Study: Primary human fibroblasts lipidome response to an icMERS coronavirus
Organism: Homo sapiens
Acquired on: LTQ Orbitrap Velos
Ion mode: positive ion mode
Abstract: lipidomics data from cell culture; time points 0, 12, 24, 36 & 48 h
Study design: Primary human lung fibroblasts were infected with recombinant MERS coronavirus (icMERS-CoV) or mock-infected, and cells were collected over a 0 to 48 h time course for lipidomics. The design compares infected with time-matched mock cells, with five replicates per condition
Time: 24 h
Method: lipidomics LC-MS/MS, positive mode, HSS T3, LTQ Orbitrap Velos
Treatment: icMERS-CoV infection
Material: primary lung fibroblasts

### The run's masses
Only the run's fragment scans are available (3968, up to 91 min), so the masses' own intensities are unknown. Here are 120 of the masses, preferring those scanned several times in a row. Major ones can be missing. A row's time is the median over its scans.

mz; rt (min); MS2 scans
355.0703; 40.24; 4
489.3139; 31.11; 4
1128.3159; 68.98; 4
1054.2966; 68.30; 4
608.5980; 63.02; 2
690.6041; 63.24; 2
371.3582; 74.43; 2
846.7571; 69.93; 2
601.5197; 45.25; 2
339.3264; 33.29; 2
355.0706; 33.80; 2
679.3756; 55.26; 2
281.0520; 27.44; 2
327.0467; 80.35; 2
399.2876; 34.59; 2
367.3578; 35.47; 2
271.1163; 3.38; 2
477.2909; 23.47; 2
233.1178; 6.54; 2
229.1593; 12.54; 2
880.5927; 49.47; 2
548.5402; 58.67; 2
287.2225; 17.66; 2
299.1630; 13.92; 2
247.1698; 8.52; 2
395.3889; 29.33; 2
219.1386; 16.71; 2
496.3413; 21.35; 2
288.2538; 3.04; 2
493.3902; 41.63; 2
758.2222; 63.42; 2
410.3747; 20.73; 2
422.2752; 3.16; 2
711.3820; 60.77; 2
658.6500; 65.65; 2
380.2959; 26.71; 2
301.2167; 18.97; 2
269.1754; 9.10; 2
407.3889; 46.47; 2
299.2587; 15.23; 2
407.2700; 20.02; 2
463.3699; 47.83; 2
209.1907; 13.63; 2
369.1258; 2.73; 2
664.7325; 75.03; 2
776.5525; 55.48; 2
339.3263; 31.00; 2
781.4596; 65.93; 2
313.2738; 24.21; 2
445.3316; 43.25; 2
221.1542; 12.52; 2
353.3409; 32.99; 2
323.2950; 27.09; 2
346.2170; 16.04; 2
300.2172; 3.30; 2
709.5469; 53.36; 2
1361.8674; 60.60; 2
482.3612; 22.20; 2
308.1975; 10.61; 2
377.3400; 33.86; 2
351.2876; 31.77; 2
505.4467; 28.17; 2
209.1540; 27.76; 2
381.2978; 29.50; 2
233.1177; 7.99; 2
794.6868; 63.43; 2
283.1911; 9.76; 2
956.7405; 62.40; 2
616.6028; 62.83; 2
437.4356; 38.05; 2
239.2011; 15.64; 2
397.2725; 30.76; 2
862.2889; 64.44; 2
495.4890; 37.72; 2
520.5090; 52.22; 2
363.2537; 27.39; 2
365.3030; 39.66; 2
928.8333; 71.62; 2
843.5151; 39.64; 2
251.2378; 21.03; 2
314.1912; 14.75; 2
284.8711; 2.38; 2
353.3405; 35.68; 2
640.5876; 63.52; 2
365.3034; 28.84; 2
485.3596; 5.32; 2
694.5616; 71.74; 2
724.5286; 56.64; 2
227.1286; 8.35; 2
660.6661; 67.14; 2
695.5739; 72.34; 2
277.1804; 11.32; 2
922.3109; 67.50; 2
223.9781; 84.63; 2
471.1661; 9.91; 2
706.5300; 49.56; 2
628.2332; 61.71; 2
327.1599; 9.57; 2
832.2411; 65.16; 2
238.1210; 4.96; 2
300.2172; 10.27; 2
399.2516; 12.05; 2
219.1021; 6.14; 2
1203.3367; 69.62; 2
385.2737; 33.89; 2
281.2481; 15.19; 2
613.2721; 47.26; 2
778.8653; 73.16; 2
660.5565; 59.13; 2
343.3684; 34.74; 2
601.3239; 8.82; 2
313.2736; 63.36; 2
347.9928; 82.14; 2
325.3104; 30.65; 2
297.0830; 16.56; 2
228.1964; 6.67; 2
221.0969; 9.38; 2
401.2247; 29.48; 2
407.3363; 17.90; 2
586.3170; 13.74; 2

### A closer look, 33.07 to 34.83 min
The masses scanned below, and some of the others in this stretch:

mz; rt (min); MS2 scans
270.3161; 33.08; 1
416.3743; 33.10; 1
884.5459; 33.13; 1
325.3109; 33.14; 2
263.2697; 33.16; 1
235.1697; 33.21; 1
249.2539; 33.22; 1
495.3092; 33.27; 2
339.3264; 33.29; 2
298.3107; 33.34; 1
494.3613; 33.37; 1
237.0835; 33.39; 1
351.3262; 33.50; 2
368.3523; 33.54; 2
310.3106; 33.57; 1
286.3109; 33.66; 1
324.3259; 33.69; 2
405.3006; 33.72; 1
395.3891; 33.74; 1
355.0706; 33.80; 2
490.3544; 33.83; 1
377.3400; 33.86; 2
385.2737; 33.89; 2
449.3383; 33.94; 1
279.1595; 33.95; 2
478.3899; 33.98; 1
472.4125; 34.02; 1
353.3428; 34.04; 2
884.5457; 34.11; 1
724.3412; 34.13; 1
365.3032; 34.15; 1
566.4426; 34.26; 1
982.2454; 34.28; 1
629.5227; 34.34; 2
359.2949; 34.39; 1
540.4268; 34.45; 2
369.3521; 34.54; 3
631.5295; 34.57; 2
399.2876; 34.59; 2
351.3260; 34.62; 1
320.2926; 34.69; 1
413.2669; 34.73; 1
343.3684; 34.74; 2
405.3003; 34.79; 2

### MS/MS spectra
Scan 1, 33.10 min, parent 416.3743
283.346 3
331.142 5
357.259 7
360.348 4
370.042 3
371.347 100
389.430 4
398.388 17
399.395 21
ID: Ion formula probably C24H50NO4+. Much of the strong signal is not assigned to this ion.

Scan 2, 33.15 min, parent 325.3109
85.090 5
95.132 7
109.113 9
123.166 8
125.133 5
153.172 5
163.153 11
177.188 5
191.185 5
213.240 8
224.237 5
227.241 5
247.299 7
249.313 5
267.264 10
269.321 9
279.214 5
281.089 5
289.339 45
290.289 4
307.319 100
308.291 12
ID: Composition C21H41O2+; not identified further. A better scan would help confirm this. Much of the strong signal is not assigned to this ion.

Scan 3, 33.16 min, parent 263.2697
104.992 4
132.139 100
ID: Composition C14H35N2O2+; not identified further. A better scan would help confirm this. Confidence 0.90.
Peaks: 132.139 C7H18NO+

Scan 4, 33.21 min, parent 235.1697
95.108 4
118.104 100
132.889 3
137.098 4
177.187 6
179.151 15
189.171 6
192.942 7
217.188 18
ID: Composition C15H23O2+; not identified further. A better scan would help confirm this. Much of the strong signal is not assigned to this ion.

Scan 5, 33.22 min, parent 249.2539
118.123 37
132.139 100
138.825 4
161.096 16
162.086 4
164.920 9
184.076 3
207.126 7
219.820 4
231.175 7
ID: Fragments with one fitting formula: 132.139 C7H18NO+, 118.123 C6H16NO+. Formula: undetermined. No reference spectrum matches.

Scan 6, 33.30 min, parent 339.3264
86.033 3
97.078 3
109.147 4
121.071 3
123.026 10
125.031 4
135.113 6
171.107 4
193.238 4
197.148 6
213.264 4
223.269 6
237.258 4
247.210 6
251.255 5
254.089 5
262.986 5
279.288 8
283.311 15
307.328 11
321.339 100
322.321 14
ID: Ion formula probably C22H43O2+. Much of the strong signal is not assigned to this ion.

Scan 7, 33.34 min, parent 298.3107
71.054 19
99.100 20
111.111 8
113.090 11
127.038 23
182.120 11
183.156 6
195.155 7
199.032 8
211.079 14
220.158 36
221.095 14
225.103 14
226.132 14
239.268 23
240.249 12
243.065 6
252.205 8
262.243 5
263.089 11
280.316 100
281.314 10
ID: Ion formula probably C19H40NO+. Much of the strong signal is not assigned to this ion.

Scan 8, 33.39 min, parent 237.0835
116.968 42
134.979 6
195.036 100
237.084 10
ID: Reads as inorganic or metal-containing ion. Confidence 0.93.

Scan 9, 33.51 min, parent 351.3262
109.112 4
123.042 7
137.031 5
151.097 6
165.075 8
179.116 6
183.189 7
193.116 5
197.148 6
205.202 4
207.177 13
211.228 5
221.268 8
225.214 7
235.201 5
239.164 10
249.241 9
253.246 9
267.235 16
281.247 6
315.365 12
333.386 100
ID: Composition C23H43O2+; not identified further. A better scan would help confirm this. Much of the strong signal is not assigned to this ion.

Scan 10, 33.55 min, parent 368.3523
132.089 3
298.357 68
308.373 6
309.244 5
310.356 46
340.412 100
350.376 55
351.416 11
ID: Ion formula probably C23H46NO2+. A better scan would help confirm this. Much of the strong signal is not assigned to this ion.

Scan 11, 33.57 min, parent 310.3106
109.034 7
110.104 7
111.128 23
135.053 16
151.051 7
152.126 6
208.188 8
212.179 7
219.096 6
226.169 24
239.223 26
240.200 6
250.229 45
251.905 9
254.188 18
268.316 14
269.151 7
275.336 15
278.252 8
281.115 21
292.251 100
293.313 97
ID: Ion formula probably C20H40NO+. A better scan would help confirm this. Much of the strong signal is not assigned to this ion.

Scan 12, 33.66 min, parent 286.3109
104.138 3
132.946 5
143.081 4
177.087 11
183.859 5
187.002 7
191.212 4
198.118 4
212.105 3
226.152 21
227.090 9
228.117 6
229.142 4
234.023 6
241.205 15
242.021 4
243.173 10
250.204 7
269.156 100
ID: Ion formula probably C18H40NO+. Much of the strong signal is not assigned to this ion.

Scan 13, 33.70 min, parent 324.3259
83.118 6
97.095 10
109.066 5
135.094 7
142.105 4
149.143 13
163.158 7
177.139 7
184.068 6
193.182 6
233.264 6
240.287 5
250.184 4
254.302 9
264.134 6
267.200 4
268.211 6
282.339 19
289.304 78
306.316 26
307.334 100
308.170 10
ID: Composition C21H42NO+; not identified further. A better scan would help confirm this. Much of the strong signal is not assigned to this ion.

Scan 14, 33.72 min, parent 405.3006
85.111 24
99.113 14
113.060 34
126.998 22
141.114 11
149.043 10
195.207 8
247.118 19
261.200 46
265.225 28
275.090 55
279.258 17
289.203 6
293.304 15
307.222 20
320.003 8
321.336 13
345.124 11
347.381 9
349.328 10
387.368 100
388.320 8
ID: Ion formula probably C25H41O4+. A better scan would help confirm this. Much of the strong signal is not assigned to this ion.

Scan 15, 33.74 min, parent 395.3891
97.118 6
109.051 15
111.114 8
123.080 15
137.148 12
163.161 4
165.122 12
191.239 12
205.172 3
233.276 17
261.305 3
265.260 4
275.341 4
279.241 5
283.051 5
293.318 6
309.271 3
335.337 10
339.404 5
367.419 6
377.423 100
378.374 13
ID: Composition C26H51O2+; not identified further. A better scan would help confirm this. Much of the strong signal is not assigned to this ion.

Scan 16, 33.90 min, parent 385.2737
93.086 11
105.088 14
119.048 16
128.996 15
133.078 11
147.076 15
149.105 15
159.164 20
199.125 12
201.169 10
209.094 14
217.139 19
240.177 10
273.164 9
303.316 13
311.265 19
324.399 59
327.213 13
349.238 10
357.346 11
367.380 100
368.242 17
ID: Ion formula probably C25H37O3+. A better scan would help confirm this. Much of the strong signal is not assigned to this ion.

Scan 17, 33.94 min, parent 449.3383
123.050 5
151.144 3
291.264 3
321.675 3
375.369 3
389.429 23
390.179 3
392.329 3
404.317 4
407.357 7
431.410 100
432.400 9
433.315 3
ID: Ion formula probably C26H45N2O4+. A better scan would help confirm this. Much of the strong signal is not assigned to this ion.

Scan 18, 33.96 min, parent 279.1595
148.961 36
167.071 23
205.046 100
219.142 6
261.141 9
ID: Composition C16H23O4+; not identified further. A better scan would help confirm this. Much of the strong signal is not assigned to this ion.

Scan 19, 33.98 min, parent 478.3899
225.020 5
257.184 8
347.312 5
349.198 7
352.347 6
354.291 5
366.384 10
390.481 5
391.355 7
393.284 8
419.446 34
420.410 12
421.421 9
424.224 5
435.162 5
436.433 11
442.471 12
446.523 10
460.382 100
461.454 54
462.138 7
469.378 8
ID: Ion formula probably C29H52NO4+. Much of the strong signal is not assigned to this ion.

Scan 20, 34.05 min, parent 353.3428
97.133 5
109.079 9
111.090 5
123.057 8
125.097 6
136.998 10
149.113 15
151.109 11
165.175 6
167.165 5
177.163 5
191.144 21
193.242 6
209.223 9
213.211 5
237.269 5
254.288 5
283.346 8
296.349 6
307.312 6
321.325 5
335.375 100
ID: Ion formula probably C23H45O2+. A better scan would help confirm this. Much of the strong signal is not assigned to this ion.

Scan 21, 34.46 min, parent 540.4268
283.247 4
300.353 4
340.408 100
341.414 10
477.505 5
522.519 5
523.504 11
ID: Composition C31H58NO6+; not identified further. A better scan would help confirm this.

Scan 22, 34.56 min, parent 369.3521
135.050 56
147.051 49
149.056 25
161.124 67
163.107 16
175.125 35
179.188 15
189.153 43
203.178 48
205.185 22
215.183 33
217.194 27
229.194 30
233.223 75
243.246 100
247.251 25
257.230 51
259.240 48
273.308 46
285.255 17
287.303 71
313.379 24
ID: Composition C27H45+; not identified further. A better scan would help confirm this. Much of the strong signal is not assigned to this ion.

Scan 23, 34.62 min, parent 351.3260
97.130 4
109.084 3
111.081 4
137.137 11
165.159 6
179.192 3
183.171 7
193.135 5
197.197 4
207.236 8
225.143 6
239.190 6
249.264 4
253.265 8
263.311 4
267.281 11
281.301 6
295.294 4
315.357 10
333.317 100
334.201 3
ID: Ion formula probably C23H43O2+. Confidence 0.81.
Peaks: 333.317 C23H41O+ loss of H2O

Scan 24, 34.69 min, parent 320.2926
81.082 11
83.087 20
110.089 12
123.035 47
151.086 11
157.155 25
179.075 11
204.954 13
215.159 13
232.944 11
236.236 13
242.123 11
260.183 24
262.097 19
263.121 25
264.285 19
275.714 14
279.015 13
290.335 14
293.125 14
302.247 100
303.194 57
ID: Composition C19H39NNaO+; not identified further. This ion alone may not settle the call. Much of the strong signal is not assigned to this ion.

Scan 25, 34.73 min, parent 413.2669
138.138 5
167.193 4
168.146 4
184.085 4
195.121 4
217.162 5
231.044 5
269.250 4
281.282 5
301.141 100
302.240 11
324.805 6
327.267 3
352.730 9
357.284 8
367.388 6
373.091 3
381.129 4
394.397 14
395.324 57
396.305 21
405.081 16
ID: Ion formula probably C24H38NaO4+.

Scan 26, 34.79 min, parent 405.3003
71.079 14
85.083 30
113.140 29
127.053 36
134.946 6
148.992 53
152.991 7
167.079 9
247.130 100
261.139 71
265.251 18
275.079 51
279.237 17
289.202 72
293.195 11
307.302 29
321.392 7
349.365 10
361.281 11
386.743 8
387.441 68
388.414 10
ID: Ion formula probably C25H41O4+. A better scan would help confirm this. Much of the strong signal is not assigned to this ion.

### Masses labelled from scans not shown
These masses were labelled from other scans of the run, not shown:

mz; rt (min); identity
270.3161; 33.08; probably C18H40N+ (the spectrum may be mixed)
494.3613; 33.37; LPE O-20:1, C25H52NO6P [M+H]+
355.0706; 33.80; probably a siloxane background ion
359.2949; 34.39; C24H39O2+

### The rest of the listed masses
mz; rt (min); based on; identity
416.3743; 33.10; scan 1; tentatively C24H50NO4+ (the spectrum may be mixed)
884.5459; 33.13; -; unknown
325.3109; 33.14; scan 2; probably C21H41O2+ (the spectrum may be mixed)
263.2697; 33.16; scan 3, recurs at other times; probably C14H35N2O2+ (perhaps background, or a peak's tail)
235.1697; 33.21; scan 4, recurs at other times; probably C15H23O2+ (the spectrum may be mixed) (perhaps background, or a peak's tail)
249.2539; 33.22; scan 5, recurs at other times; unknown (perhaps background, or a peak's tail)
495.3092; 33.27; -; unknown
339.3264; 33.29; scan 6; tentatively C22H43O2+ (the spectrum may be mixed)
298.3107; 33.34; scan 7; tentatively C19H40NO+ (the spectrum may be mixed)
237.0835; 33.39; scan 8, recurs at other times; probably an inorganic or metal-containing ion (perhaps background, or a peak's tail)
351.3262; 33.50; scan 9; probably C23H43O2+ (the spectrum may be mixed)
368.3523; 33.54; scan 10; tentatively C23H46NO2+ (the spectrum may be mixed)
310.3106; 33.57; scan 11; tentatively C20H40NO+ (the spectrum may be mixed)
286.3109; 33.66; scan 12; tentatively C18H40NO+ (the spectrum may be mixed)
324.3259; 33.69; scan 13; probably C21H42NO+ (the spectrum may be mixed)
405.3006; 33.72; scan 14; tentatively C25H41O4+ (the spectrum may be mixed)
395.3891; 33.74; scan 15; probably C26H51O2+ (the spectrum may be mixed)
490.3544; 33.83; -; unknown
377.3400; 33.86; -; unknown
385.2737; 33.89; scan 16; tentatively C25H37O3+ (the spectrum may be mixed)
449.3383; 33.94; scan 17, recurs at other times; tentatively C26H45N2O4+ (the spectrum may be mixed) (perhaps background, or a peak's tail)
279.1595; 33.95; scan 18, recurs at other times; probably C16H23O4+ (the spectrum may be mixed) (perhaps background, or a peak's tail)
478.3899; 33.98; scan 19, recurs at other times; tentatively C29H52NO4+ (the spectrum may be mixed) (perhaps background, or a peak's tail)
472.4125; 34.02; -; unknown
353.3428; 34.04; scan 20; tentatively C23H45O2+ (the spectrum may be mixed)
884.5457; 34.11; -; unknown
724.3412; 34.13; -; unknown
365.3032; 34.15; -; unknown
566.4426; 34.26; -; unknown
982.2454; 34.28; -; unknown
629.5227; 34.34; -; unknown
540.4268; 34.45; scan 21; probably C31H58NO6+
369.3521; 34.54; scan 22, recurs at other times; probably C27H45+ (the spectrum may be mixed) (perhaps background, or a peak's tail)
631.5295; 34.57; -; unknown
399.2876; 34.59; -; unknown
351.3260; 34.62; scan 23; tentatively C23H43O2+
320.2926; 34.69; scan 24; probably C19H39NNaO+ (the spectrum may be mixed)
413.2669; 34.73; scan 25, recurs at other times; tentatively C24H38NaO4+ (perhaps background, or a peak's tail)
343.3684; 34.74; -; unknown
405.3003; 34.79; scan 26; tentatively C25H41O4+ (the spectrum may be mixed)